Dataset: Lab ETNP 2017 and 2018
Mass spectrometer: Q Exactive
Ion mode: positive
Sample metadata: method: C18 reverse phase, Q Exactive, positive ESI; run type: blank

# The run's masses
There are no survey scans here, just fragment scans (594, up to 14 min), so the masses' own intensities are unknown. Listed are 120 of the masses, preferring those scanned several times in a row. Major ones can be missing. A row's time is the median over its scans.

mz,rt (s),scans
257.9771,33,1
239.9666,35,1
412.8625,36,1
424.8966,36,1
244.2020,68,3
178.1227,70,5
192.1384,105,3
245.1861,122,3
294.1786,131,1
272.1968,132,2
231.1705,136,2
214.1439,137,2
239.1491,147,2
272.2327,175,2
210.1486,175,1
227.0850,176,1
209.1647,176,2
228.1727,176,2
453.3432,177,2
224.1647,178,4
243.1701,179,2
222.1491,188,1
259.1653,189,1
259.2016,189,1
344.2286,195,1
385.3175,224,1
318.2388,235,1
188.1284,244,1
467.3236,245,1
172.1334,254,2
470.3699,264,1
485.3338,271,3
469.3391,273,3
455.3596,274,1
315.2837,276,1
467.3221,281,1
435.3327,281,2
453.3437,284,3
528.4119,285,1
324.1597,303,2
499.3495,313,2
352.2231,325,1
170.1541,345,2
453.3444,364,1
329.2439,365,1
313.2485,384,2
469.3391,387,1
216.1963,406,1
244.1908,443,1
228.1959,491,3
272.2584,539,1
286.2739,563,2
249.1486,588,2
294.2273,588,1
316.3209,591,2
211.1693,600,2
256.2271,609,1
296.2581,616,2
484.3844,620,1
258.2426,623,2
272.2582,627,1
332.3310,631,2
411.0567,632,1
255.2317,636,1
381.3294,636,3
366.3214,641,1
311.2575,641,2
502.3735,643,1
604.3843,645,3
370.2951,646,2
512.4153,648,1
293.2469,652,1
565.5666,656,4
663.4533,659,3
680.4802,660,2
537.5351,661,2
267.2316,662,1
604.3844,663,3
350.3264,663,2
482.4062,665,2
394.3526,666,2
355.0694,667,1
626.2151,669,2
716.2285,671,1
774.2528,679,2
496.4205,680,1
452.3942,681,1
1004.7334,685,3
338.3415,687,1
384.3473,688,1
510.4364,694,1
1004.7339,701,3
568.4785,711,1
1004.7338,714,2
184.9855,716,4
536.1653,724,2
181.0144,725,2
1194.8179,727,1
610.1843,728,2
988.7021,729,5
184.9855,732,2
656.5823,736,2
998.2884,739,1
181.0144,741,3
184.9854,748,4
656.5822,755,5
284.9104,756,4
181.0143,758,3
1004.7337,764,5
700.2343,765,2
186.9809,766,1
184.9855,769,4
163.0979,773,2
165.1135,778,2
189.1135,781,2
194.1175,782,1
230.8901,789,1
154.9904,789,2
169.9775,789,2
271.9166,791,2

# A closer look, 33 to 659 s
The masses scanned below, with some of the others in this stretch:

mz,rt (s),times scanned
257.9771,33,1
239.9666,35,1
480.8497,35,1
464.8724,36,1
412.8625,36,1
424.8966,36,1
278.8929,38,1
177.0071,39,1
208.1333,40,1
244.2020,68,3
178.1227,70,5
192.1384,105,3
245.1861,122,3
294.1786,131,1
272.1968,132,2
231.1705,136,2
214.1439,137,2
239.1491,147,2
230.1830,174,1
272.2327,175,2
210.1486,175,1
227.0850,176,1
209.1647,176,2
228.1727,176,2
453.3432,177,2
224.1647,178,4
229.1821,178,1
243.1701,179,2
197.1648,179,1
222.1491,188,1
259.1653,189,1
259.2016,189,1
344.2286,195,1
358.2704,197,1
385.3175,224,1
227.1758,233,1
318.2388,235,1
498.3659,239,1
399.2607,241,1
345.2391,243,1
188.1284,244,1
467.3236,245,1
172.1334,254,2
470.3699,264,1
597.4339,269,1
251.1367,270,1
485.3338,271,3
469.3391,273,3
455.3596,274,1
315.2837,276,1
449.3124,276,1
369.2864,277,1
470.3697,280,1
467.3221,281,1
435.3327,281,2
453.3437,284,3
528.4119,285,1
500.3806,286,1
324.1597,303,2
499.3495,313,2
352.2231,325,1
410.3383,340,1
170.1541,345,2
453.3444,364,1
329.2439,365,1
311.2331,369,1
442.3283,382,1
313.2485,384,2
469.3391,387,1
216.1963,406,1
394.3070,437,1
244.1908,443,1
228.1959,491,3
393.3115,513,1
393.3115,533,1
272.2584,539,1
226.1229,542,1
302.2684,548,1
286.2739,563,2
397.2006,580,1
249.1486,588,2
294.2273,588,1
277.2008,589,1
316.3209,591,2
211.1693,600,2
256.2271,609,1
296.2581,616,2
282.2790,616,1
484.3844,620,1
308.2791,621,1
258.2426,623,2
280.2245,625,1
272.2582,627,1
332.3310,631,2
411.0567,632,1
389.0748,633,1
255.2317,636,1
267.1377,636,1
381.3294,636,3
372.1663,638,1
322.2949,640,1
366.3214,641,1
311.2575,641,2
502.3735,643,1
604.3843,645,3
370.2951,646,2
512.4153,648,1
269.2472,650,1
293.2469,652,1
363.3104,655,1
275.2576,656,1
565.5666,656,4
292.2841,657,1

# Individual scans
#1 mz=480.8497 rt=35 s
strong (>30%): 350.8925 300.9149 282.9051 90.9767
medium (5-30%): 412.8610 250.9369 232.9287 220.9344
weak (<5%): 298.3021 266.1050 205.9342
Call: Reads as inorganic or metal-containing ion. Confidence 0.80.

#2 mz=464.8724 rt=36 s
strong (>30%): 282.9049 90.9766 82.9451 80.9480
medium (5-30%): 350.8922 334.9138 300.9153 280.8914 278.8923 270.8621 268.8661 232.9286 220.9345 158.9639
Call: Reads as inorganic or metal-containing ion. Confidence 0.65.

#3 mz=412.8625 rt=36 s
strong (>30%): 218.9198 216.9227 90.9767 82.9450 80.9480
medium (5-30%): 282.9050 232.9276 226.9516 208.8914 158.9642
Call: Reads as inorganic or metal-containing ion. Confidence 0.80.

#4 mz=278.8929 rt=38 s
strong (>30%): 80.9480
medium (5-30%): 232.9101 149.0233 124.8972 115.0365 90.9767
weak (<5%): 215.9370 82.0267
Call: Reads as inorganic or metal-containing ion. Confidence 0.80.

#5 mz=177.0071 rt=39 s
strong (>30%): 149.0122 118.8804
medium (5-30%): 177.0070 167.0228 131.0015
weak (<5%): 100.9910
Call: Reads as metal adduct ion. Confidence 0.97.

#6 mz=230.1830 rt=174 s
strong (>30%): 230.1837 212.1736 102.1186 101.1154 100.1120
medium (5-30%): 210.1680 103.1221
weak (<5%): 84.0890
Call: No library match. No confident formula. Precursor loses H2O to 212.1736.

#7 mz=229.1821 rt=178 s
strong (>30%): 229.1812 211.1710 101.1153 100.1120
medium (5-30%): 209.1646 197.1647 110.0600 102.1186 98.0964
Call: Ion formula probably C12H23N2O2+. What was isolated is the M+2 isotope of that ion. Confidence 0.79.

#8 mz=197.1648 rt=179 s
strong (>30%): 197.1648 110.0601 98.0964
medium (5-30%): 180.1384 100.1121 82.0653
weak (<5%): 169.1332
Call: Composition C11H21N2O+; not identified further. Confidence 0.99.
Peaks:
  m/z 82.0653 C5H8N+
  m/z 98.0964 C6H12N+ (loss of C5H9NO)
  m/z 100.1121 C6H14N+ (loss of C5H7NO)
  m/z 110.0601 C6H8NO+ (loss of C5H13N)
  m/z 169.1332 C9H17N2O+ (loss of C2H4)
  m/z 180.1384 C11H18NO+ (loss of NH3)
  m/z 197.1648 C11H21N2O+ precursor

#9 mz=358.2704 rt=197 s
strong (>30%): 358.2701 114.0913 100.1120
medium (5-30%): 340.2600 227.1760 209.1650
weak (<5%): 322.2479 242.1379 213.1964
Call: C18H36N3O4+; most likely C18H35N3O4 as [M+H]+. No structure assigned. Confidence 0.97.
Chance of each structure for C18H35N3O4 [M+H]+:
  6-[6-(6-aminohexanoylamino)hexanoylamino]hexanoic acid, NCCCCCC(=O)NCCCCCC(=O)NCCCCCC(=O)O, p=6%
  NCCCCCCNC(=O)CCCCC(=O)NCCCCCC(=O)O (in silico), p=5%
  not listed, p=89%
Peaks:
  m/z 100.1120 C6H14N+
  m/z 114.0913 C6H12NO+
  m/z 209.1650 C12H21N2O+
  m/z 213.1964 C12H25N2O+
  m/z 227.1760 C12H23N2O2+
  m/z 242.1379 C12H20NO4+
  m/z 322.2479 C18H32N3O2+ (loss of 2 H2O)
  m/z 340.2600 C18H34N3O3+ (loss of H2O)
  m/z 358.2701 C18H36N3O4+ precursor

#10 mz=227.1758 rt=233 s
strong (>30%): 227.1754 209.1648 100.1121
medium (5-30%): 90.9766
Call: C12H23N2O2+; most likely C12H22N2O2 as [M+H]+. No structure assigned. Confidence 0.85.
Chance of each structure for C12H22N2O2 [M+H]+:
  1,8-diazacyclotetradecane-2,7-dione, O=C1CCCCC(=O)NCCCCCCN1, p=52%
  not listed, p=48%
Peaks:
  m/z 100.1121 C6H14N+
  m/z 209.1648 C12H21N2O+ (loss of H2O)
  m/z 227.1754 C12H23N2O2+ precursor

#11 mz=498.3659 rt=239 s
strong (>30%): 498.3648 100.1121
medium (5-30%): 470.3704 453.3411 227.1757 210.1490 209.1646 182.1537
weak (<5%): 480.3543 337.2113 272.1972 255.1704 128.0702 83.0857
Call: C25H48N5O5+; most likely C25H47N5O5 as [M+H]+. No structure assigned. Confidence 0.95.
Peaks:
  m/z 83.0857 C6H11+
  m/z 100.1121 C6H14N+
  m/z 128.0702 C6H10NO2+
  m/z 182.1537 C11H20NO+
  m/z 209.1646 C12H21N2O+
  m/z 210.1490 C12H20NO2+
  m/z 227.1757 C12H23N2O2+
  m/z 255.1704 C13H23N2O3+
  m/z 272.1972 C13H26N3O3+
  m/z 337.2113 C18H29N2O4+
  m/z 453.3411 C24H45N4O4+ (loss of CH3NO)
  m/z 470.3704 C24H48N5O4+ (loss of CO)
  m/z 480.3543 C25H46N5O4+ (loss of H2O)
  m/z 498.3648 C25H48N5O5+ precursor

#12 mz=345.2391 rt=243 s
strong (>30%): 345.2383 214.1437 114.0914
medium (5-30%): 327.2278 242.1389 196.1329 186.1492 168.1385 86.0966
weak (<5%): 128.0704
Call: C17H33N2O5+; most likely C17H32N2O5 as [M+H]+. No structure assigned. Confidence 0.98. Class: Fatty Acyls.
Peaks:
  m/z 86.0966 C5H12N+
  m/z 114.0914 C6H12NO+
  m/z 128.0704 C6H10NO2+
  m/z 168.1385 C10H18NO+
  m/z 186.1492 C10H20NO2+
  m/z 196.1329 C11H18NO2+
  m/z 214.1437 C11H20NO3+
  m/z 242.1389 C12H20NO4+
  m/z 327.2278 C17H31N2O4+ (loss of H2O)
  m/z 345.2383 C17H33N2O5+ precursor

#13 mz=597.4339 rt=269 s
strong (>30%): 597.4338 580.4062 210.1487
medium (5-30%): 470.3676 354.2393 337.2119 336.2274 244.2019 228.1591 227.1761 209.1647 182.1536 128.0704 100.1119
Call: C30H57N6O6+; most likely C30H56N6O6 as [M+H]+. No structure assigned. Confidence 0.95. Class: Fatty Acyls.
Chance of each structure for C30H56N6O6 [M+H]+:
  NC(=O)CCCCC(=O)NCCCCCCNC(=O)CCCCC(=O)NCCCCCCNC(=O)CCCCC(N)=O (in silico), p=14%
  not listed, p=86%
Peaks:
  m/z 100.1119 C6H14N+
  m/z 128.0704 C6H10NO2+
  m/z 182.1536 C11H20NO+
  m/z 209.1647 C12H21N2O+
  m/z 210.1487 C12H20NO2+
  m/z 227.1761 C12H23N2O2+
  m/z 228.1591 C12H22NO3+
  m/z 244.2019 C12H26N3O2+
  m/z 336.2274 C18H30N3O3+
  m/z 337.2119 C18H29N2O4+
  m/z 354.2393 C18H32N3O4+
  m/z 470.3676 C24H48N5O4+
  m/z 580.4062 C30H54N5O6+ (loss of NH3)
  m/z 597.4338 C30H57N6O6+ precursor

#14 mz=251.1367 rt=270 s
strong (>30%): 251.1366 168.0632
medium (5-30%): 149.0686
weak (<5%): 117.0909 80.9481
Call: Ion formula probably C11H20N2NaO3+. Confidence 0.51.
Peaks:
  m/z 117.0909 C6H13O2+
  m/z 149.0686 C6H10N2NaO+
  m/z 168.0632 C6H11NNaO3+ (loss of C5H9N)
  m/z 251.1366 C11H20N2NaO3+ precursor

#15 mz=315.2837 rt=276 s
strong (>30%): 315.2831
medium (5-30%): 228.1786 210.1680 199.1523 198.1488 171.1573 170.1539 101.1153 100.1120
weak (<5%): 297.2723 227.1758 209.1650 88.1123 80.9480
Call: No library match. No confident formula. Precursor loses H2O to 297.2723. Small ions: 100.1120 C6H14N+, 88.1123 C5H14N+.

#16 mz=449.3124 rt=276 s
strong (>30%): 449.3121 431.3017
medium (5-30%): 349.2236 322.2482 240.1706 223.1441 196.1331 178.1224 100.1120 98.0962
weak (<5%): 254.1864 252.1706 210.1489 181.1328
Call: Composition C24H41N4O4+; not identified further. Confidence 0.99.
Peaks:
  m/z 98.0962 C6H12N+
  m/z 100.1120 C6H14N+
  m/z 178.1224 C11H16NO+
  m/z 181.1328 C10H17N2O+
  m/z 196.1331 C11H18NO2+
  m/z 210.1489 C12H20NO2+
  m/z 223.1441 C12H19N2O2+
  m/z 240.1706 C12H22N3O2+
  m/z 252.1706 C13H22N3O2+
  m/z 254.1864 C13H24N3O2+
  m/z 322.2482 C18H32N3O2+
  m/z 349.2236 C18H29N4O3+
  m/z 431.3017 C24H39N4O3+ (loss of H2O)
  m/z 449.3121 C24H41N4O4+ precursor

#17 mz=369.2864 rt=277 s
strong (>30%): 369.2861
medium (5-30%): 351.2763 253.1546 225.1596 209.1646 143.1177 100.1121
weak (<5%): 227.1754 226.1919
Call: C19H37N4O3+ fits the precursor's mass; [M+H]+ of C19H36N4O3. Structure not assigned.
Peaks:
  m/z 100.1121 C6H14N+
  m/z 143.1177 C7H15N2O+
  m/z 209.1646 C12H21N2O+
  m/z 225.1596 C12H21N2O2+
  m/z 226.1919 C12H24N3O+
  m/z 227.1754 C12H23N2O2+
  m/z 253.1546 C13H21N2O3+
  m/z 351.2763 C19H35N4O2+ (loss of H2O)
  m/z 369.2861 C19H37N4O3+ precursor

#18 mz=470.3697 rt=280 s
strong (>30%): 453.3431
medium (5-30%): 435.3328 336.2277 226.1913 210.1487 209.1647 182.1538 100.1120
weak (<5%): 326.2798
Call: Tentatively O=C1CCCCC(=O)NCCCCCCNC(=O)CCCCC(=O)NCCCCCCN1 (C24H44N4O4, [M+NH4]+). Confidence 0.68. Class: Lactams.
Chance of each structure for C24H44N4O4 [M+NH4]+:
  O=C1CCCCC(=O)NCCCCCCNC(=O)CCCCC(=O)NCCCCCCN1, p=68%
  not listed, p=32%
Peaks:
  m/z 100.1120 C6H14N+
  m/z 182.1538 C11H20NO+
  m/z 209.1647 C12H21N2O+
  m/z 210.1487 C12H20NO2+
  m/z 226.1913 C12H24N3O+
  m/z 326.2798 C18H36N3O2+
  m/z 435.3328 C24H43N4O3+ (loss of H2O + NH3)
  m/z 453.3431 C24H45N4O4+ (loss of NH3)

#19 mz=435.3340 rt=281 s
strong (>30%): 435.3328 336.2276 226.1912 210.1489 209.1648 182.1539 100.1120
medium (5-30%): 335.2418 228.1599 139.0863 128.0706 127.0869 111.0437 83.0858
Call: Appears at about the same time as scan 18, and the two masses fit one molecule, C24H44N4O4, as [M+NH4]+ there and [M+H-H2O]+ here. So this ion is probably C24H43N4O3+.
Peaks:
  m/z 83.0858 C6H11+
  m/z 100.1120 C6H14N+
  m/z 111.0437 C6H7O2+
  m/z 127.0869 C6H11N2O+
  m/z 128.0706 C6H10NO2+
  m/z 139.0863 C7H11N2O+
  m/z 182.1539 C11H20NO+
  m/z 209.1648 C12H21N2O+
  m/z 210.1489 C12H20NO2+
  m/z 226.1912 C12H24N3O+
  m/z 228.1599 C12H22NO3+
  m/z 336.2276 C18H30N3O3+ (loss of C6H13N)
  m/z 435.3328 C24H43N4O3+ precursor

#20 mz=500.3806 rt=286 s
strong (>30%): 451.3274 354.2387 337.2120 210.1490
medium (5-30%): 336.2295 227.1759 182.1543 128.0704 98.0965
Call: Composition C25H50N5O5+; not identified further. Another ion of the same compound would help confirm this. Confidence 0.93.
Peaks:
  m/z 98.0965 C6H12N+
  m/z 128.0704 C6H10NO2+
  m/z 182.1543 C11H20NO+
  m/z 210.1490 C12H20NO2+
  m/z 227.1759 C12H23N2O2+
  m/z 354.2387 C18H32N3O4+
  m/z 451.3274 C24H43N4O4+

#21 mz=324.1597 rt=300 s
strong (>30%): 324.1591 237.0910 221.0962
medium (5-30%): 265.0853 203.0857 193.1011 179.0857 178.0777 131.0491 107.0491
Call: Composition C20H22NO3+; not identified further. Confidence 1.00.
Peaks:
  m/z 107.0491 C7H7O+
  m/z 131.0491 C9H7O+
  m/z 178.0777 C14H10+•
  m/z 179.0857 C14H11+
  m/z 193.1011 C15H13+
  m/z 203.0857 C16H11+
  m/z 221.0962 C16H13O+
  m/z 237.0910 C16H13O2+ (loss of C4H9NO)
  m/z 265.0853 C17H13O3+ (loss of C3H9N)
  m/z 324.1591 C20H22NO3+ precursor

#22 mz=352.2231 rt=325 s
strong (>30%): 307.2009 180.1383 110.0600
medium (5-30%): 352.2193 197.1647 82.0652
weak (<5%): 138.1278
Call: Ion formula probably C18H30N3O4+. Confidence 0.56.
Peaks:
  m/z 82.0652 C5H8N+
  m/z 110.0600 C6H8NO+
  m/z 138.1278 C9H16N+
  m/z 180.1383 C11H18NO+
  m/z 197.1647 C11H21N2O+
  m/z 307.2009 C17H27N2O3+ (loss of CH3NO)
  m/z 352.2193 C18H30N3O4+ precursor

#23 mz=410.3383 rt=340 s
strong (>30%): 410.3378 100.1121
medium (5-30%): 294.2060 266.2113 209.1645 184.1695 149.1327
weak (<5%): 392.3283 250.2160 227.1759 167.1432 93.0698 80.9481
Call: Ion formula probably C23H44N3O3+. Confidence 0.75.
Peaks:
  m/z 93.0698 C7H9+
  m/z 100.1121 C6H14N+
  m/z 149.1327 C11H17+
  m/z 167.1432 C11H19O+
  m/z 184.1695 C11H22NO+
  m/z 209.1645 C12H21N2O+
  m/z 227.1759 C12H23N2O2+
  m/z 250.2160 C16H28NO+
  m/z 266.2113 C16H28NO2+
  m/z 294.2060 C17H28NO3+
  m/z 392.3283 C23H42N3O2+ (loss of H2O)
  m/z 410.3378 C23H44N3O3+ precursor

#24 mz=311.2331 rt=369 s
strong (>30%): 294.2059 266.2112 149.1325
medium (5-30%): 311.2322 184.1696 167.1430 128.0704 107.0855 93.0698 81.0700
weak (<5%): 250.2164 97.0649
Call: Ion formula probably C17H31N2O3+. Confidence 0.82.
Peaks:
  m/z 81.0700 C6H9+
  m/z 93.0698 C7H9+
  m/z 97.0649 C6H9O+
  m/z 107.0855 C8H11+
  m/z 128.0704 C6H10NO2+
  m/z 149.1325 C11H17+
  m/z 167.1430 C11H19O+
  m/z 184.1696 C11H22NO+
  m/z 250.2164 C16H28NO+ (loss of CH3NO2)
  m/z 266.2112 C16H28NO2+ (loss of CH3NO)
  m/z 294.2059 C17H28NO3+ (loss of NH3)
  m/z 311.2322 C17H31N2O3+ precursor

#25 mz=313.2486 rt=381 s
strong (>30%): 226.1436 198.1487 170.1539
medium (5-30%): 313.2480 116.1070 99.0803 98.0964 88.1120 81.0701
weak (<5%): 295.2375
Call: C17H33N2O3+; most likely C17H32N2O3 as [M+H]+. No structure assigned. Confidence 0.86.
Chance of each structure for C17H32N2O3 [M+H]+:
  CCCCCNC(=O)CCCCC(=O)NCCCCCC=O (in silico), p=11%
  not listed, p=89%
Peaks:
  m/z 81.0701 C6H9+
  m/z 88.1120 C5H14N+
  m/z 98.0964 C6H12N+
  m/z 99.0803 C6H11O+
  m/z 116.1070 C6H14NO+
  m/z 170.1539 C10H20NO+
  m/z 198.1487 C11H20NO2+
  m/z 226.1436 C12H20NO3+ (loss of C5H13N)
  m/z 295.2375 C17H31N2O2+ (loss of H2O)
  m/z 313.2480 C17H33N2O3+ precursor

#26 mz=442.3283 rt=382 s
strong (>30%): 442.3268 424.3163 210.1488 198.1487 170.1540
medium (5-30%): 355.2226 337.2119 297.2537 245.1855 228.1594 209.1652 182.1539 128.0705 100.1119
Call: C23H44N3O5+; most likely C23H43N3O5 as [M+H]+. No structure assigned. Confidence 0.98.
Peaks:
  m/z 100.1119 C6H14N+
  m/z 128.0705 C6H10NO2+
  m/z 170.1540 C10H20NO+
  m/z 182.1539 C11H20NO+
  m/z 198.1487 C11H20NO2+
  m/z 209.1652 C12H21N2O+
  m/z 210.1488 C12H20NO2+
  m/z 228.1594 C12H22NO3+
  m/z 245.1855 C12H25N2O3+
  m/z 297.2537 C17H33N2O2+
  m/z 355.2226 C18H31N2O5+ (loss of C5H13N)
  m/z 424.3163 C23H42N3O4+ (loss of H2O)
  m/z 442.3268 C23H44N3O5+ precursor

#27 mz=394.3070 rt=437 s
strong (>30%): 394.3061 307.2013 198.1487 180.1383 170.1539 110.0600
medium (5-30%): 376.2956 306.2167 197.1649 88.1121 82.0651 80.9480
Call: Composition C22H40N3O3+; not identified further. Confidence 0.97.
Peaks:
  m/z 82.0651 C5H8N+
  m/z 88.1121 C5H14N+
  m/z 110.0600 C6H8NO+
  m/z 170.1539 C10H20NO+
  m/z 180.1383 C11H18NO+
  m/z 197.1649 C11H21N2O+
  m/z 198.1487 C11H20NO2+
  m/z 306.2167 C17H28N3O2+ (loss of C5H12O)
  m/z 307.2013 C17H27N2O3+ (loss of C5H13N)
  m/z 376.2956 C22H38N3O2+ (loss of H2O)
  m/z 394.3061 C22H40N3O3+ precursor

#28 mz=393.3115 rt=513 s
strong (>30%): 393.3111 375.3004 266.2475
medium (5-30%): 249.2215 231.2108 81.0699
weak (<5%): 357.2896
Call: Composition C23H41N2O3+; not identified further. Confidence 0.94.
Peaks:
  m/z 81.0699 C6H9+
  m/z 231.2108 C17H27+
  m/z 249.2215 C17H29O+
  m/z 266.2475 C17H32NO+
  m/z 357.2896 C23H37N2O+ (loss of 2 H2O)
  m/z 375.3004 C23H39N2O2+ (loss of H2O)
  m/z 393.3111 C23H41N2O3+ precursor

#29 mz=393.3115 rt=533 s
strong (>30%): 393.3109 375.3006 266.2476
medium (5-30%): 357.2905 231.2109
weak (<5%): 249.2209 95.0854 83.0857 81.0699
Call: Composition C23H41N2O3+; not identified further. Confidence 0.94.
Peaks:
  m/z 81.0699 C6H9+
  m/z 83.0857 C6H11+
  m/z 95.0854 C7H11+
  m/z 231.2109 C17H27+
  m/z 249.2209 C17H29O+
  m/z 266.2476 C17H32NO+
  m/z 357.2905 C23H37N2O+ (loss of 2 H2O)
  m/z 375.3006 C23H39N2O2+ (loss of H2O)
  m/z 393.3109 C23H41N2O3+ precursor

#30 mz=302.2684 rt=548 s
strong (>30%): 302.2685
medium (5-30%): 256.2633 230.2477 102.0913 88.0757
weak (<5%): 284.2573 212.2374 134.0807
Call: C17H36NO3+; most likely C17H35NO3 as [M+H]+. No structure assigned. Confidence 0.76.
Chance of each structure for C17H35NO3 [M+H]+:
  2-[dodecyl(2-hydroxyethyl)amino]propanoic acid, CCCCCCCCCCCCN(CCO)C(C)C(=O)O, p=28%
  not listed, p=72%
Peaks:
  m/z 88.0757 C4H10NO+
  m/z 102.0913 C5H12NO+
  m/z 134.0807 C5H12NO3+
  m/z 212.2374 C14H30N+ (loss of C3H6O3)
  m/z 230.2477 C14H32NO+ (loss of C3H4O2)
  m/z 256.2633 C16H34NO+ (loss of CH2O2)
  m/z 284.2573 C17H34NO2+ (loss of H2O)
  m/z 302.2685 C17H36NO3+ precursor

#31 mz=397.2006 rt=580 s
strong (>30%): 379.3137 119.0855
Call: Composition C24H29O5+; not identified further. Confidence 0.96.
Chance of each structure for C24H30O6 [M+H-H2O]+:
  Dimethyldibenzylidene sorbitol, Cc1ccc(C2OC3COC(c4ccc(C)c(C)c4)OC3C(C(O)CO)O2)cc1C, p=21%
  Cc1ccc(C)c(C2OC3COC(c4cc(C)ccc4C)OC3C(C(O)CO)O2)c1, p=7%
  not listed, p=72%
Peaks:
  m/z 119.0855 C9H11+

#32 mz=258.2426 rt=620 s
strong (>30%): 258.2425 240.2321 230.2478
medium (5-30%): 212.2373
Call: C15H32NO2+; most likely C15H31NO2 as [M+H]+. No structure assigned. Confidence 0.94.
Peaks:
  m/z 212.2373 C14H30N+ (loss of CH2O2)
  m/z 230.2478 C14H32NO+ (loss of CO)
  m/z 240.2321 C15H30NO+ (loss of H2O)
  m/z 258.2425 C15H32NO2+ precursor

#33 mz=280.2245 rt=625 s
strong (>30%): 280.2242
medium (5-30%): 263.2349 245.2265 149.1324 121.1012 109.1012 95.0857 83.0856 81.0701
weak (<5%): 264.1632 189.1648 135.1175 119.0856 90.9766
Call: Appears at about the same time as scan 32, and the two masses fit one molecule, C15H31NO2, as [M+H]+ there and [M+Na]+ here. The ion is then C15H31NNaO2+.
Peaks:
  m/z 81.0701 C6H9+
  m/z 83.0856 C6H11+
  m/z 95.0857 C7H11+
  m/z 109.1012 C8H13+
  m/z 119.0856 C9H11+
  m/z 121.1012 C9H13+
  m/z 135.1175 C10H15+
  m/z 149.1324 C11H17+
  m/z 189.1648 C14H21+
  m/z 280.2242 C15H31NNaO2+ precursor

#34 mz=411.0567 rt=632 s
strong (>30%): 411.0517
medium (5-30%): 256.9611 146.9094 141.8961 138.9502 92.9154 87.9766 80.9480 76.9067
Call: Reads as inorganic or metal-containing ion. Confidence 0.65.

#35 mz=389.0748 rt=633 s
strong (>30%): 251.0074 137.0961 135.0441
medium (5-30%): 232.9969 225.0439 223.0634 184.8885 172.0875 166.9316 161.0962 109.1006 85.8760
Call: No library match. Formula candidates: C19H14N2NaO6+, score 0.10. Small ions: 109.1006 C8H13+.

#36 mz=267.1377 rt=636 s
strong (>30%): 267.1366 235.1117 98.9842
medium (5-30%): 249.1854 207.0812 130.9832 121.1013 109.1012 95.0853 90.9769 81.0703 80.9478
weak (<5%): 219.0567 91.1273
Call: Composition C18H19O2+; not identified further. Confidence 0.99.
Peaks:
  m/z 81.0703 C6H9+
  m/z 95.0853 C7H11+
  m/z 109.1012 C8H13+
  m/z 121.1013 C9H13+
  m/z 207.0812 C15H11O+ (loss of C3H8O)
  m/z 235.1117 C17H15O+ (loss of CH4O)
  m/z 267.1366 C18H19O2+ precursor

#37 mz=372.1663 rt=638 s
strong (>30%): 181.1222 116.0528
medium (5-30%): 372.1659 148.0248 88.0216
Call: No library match. Formula candidates: C18H30NO3S2+, score 0.16.

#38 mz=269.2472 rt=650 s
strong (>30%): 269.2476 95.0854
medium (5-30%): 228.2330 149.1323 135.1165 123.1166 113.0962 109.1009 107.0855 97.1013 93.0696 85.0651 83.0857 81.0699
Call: C17H33O2+; most likely C17H32O2 as [M+H]+. No structure assigned. Confidence 0.79.
Peaks:
  m/z 81.0699 C6H9+
  m/z 83.0857 C6H11+
  m/z 85.0651 C5H9O+
  m/z 93.0696 C7H9+
  m/z 95.0854 C7H11+
  m/z 97.1013 C7H13+
  m/z 107.0855 C8H11+
  m/z 109.1009 C8H13+
  m/z 113.0962 C7H13O+
  m/z 123.1166 C9H15+
  m/z 135.1165 C10H15+
  m/z 269.2476 C17H33O2+ precursor

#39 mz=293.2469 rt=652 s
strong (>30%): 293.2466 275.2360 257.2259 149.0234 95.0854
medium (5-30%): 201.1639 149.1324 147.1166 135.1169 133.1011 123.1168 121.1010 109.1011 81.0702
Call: C19H33O2+; most likely C19H32O2 as [M+H]+. No structure assigned. Confidence 0.86.
Peaks:
  m/z 81.0702 C6H9+
  m/z 95.0854 C7H11+
  m/z 109.1011 C8H13+
  m/z 121.1010 C9H13+
  m/z 123.1168 C9H15+
  m/z 133.1011 C10H13+
  m/z 135.1169 C10H15+
  m/z 147.1166 C11H15+
  m/z 149.1324 C11H17+
  m/z 257.2259 C19H29+ (loss of 2 H2O)
  m/z 275.2360 C19H31O+ (loss of H2O)
  m/z 293.2466 C19H33O2+ precursor

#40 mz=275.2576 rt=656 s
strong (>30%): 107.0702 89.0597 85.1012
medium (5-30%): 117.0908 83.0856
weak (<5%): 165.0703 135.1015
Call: Likely 2-(2-dodecoxyethoxy)ethanol, CCCCCCCCCCCCOCCOCCO or a close isomer (C16H34O3, [M+H]+). Confidence 0.75. Class: Organooxygen compounds.
Peaks:
  m/z 83.0856 C6H11+
  m/z 85.1012 C6H13+
  m/z 107.0702 C4H11O3+
  m/z 117.0908 C6H13O2+
  m/z 135.1015 C6H15O3+

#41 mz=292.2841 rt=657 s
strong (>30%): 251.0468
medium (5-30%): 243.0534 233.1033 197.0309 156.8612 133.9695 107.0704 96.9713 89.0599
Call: Appears at about the same time as scan 40, and together they fit one molecule, C16H34O3, as [M+H]+ there and [M+NH4]+ here. That would make the ion C16H38NO3+.

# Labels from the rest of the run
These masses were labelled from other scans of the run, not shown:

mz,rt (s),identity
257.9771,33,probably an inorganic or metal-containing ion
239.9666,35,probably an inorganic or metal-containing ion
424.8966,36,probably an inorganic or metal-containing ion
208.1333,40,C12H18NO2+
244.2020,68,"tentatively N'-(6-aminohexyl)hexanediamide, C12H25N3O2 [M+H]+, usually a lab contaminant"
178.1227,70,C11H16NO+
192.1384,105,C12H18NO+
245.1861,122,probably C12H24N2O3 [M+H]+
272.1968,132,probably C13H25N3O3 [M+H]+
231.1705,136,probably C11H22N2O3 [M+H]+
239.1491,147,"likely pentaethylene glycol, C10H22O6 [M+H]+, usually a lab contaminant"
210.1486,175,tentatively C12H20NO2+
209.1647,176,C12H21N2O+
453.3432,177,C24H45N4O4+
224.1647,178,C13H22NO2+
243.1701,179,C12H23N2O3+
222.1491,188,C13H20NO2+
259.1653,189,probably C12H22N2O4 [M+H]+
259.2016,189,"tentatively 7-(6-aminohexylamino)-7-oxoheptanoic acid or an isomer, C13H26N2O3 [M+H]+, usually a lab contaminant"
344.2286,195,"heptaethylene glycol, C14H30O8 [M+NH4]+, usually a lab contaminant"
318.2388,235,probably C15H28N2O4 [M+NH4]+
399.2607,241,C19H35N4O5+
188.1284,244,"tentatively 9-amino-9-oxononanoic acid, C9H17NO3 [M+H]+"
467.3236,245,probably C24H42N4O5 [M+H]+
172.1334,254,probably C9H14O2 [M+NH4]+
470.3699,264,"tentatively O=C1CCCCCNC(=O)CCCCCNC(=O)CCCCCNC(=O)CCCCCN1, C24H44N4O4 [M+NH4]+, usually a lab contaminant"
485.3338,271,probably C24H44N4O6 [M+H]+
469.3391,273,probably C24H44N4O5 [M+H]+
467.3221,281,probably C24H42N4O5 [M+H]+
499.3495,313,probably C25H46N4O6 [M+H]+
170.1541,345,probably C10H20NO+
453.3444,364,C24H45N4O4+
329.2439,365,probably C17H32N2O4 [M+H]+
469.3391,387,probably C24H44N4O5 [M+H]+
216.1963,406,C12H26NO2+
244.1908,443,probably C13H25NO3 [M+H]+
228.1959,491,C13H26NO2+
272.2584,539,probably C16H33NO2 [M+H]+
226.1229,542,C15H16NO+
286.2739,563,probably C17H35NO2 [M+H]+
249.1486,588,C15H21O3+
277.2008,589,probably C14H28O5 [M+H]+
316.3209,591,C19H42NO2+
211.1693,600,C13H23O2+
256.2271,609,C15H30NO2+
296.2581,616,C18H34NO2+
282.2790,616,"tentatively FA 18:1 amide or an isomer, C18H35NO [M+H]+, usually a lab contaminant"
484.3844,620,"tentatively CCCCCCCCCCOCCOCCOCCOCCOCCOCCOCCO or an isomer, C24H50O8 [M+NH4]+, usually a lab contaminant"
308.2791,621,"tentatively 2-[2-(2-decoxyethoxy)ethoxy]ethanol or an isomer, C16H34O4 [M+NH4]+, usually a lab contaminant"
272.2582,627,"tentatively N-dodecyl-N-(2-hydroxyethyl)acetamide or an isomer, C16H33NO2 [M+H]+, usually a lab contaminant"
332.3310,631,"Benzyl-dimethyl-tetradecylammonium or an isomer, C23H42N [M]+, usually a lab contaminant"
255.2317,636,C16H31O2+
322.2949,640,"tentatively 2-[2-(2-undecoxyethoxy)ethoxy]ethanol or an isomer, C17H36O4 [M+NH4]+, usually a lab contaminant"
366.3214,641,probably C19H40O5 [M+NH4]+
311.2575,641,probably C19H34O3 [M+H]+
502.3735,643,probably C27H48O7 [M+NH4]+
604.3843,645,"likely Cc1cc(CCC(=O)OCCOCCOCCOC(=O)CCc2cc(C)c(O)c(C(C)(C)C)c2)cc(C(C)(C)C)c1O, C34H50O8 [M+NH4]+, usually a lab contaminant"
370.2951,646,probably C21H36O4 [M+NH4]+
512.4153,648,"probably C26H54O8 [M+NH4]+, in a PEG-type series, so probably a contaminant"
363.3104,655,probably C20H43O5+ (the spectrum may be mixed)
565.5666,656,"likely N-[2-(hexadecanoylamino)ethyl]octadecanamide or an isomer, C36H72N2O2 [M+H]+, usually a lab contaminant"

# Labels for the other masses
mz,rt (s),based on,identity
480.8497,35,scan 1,probably an inorganic or metal-containing ion
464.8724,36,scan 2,probably an inorganic or metal-containing ion
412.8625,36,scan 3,probably an inorganic or metal-containing ion
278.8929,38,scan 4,probably an inorganic or metal-containing ion
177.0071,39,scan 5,probably a metal adduct ion
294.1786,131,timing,probably [M+Na]+ of the molecule that gives 272.1968 (C13H25N3O3)
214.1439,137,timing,probably [M+H-NH3]+ of the molecule that gives 231.1705 (C11H22N2O3)
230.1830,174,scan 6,not assigned
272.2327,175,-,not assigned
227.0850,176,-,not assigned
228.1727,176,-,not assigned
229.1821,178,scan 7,perhaps an isotope peak of C12H23N2O2+
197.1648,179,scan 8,C11H21N2O+
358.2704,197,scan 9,probably C18H35N3O4 [M+H]+
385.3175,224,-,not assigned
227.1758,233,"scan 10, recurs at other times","probably C12H22N2O2 [M+H]+ (perhaps background, or a peak's tail)"
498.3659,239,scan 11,probably C25H47N5O5 [M+H]+
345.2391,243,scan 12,probably C17H32N2O5 [M+H]+
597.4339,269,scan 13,probably C30H56N6O6 [M+H]+
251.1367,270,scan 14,tentatively C11H20N2NaO3+
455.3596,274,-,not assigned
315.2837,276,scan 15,not assigned
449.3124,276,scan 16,C24H41N4O4+
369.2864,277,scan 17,probably C19H36N4O3 [M+H]+
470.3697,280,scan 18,"tentatively O=C1CCCCC(=O)NCCCCCCNC(=O)CCCCC(=O)NCCCCCCN1, C24H44N4O4 [M+NH4]+, usually a lab contaminant"
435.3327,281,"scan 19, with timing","probably [M+H-H2O]+ of the molecule that gives 470.3697 (tentatively O=C1CCCCC(=O)NCCCCCCNC(=O)CCCCC(=O)NCCCCCCN1), usually a lab contaminant"
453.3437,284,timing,"probably [M+H]+ of the molecule that gives 470.3697 (tentatively O=C1CCCCC(=O)NCCCCCCNC(=O)CCCCC(=O)NCCCCCCN1), usually a lab contaminant"
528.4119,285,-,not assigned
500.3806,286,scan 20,probably C25H50N5O5+
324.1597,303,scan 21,C20H22NO3+
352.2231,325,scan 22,tentatively C18H30N3O4+
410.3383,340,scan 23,tentatively C23H44N3O3+
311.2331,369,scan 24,tentatively C17H31N2O3+
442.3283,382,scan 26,probably C23H43N3O5 [M+H]+
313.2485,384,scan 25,probably C17H32N2O3 [M+H]+
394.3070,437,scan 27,C22H40N3O3+
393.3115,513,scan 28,C23H41N2O3+
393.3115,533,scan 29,C23H41N2O3+
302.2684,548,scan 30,probably C17H35NO3 [M+H]+
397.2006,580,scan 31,C24H29O5+
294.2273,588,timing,probably [M+NH4]+ of the molecule that gives 277.2008 (C14H28O5)
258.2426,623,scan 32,probably C15H31NO2 [M+H]+
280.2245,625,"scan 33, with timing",probably [M+Na]+ of the molecule that gives 258.2426 (C15H31NO2)
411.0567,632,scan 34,probably an inorganic or metal-containing ion
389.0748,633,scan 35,not assigned
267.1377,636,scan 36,C18H19O2+
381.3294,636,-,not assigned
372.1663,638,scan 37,not assigned
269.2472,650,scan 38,probably C17H32O2 [M+H]+
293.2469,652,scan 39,probably C19H32O2 [M+H]+
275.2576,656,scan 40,"likely 2-(2-dodecoxyethoxy)ethanol or an isomer, C16H34O3 [M+H]+, usually a lab contaminant"
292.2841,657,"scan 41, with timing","probably [M+NH4]+ of the molecule that gives 275.2576 (likely 2-(2-dodecoxyethoxy)ethanol or an isomer), usually a lab contaminant"

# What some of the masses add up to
- At 132 s, 2 masses probably come from one molecule, C13H25N3O3: 272.1968 [M+H]+ and 294.1786 [M+Na]+.
- At 136 s, 2 masses probably come from one molecule, C11H22N2O3: 231.1705 [M+H]+ and 214.1439 [M+H-NH3]+.
- At 280 s, 3 masses probably come from one molecule, tentatively O=C1CCCCC(=O)NCCCCCCNC(=O)CCCCC(=O)NCCCCCCN1 (C24H44N4O4), usually a lab contaminant: 470.3697 [M+NH4]+, 453.3437 [M+H]+ and 435.3327 [M+H-H2O]+.
- At 589 s, 2 masses probably come from one molecule, C14H28O5: 277.2008 [M+H]+ and 294.2273 [M+NH4]+.
- At 623 s, 2 masses probably come from one molecule, C15H31NO2: 258.2426 [M+H]+ and 280.2245 [M+Na]+.
- At 656 s, 2 masses probably come from one molecule, likely 2-(2-dodecoxyethoxy)ethanol or an isomer (C16H34O3), usually a lab contaminant: 275.2576 [M+H]+ and 292.2841 [M+NH4]+.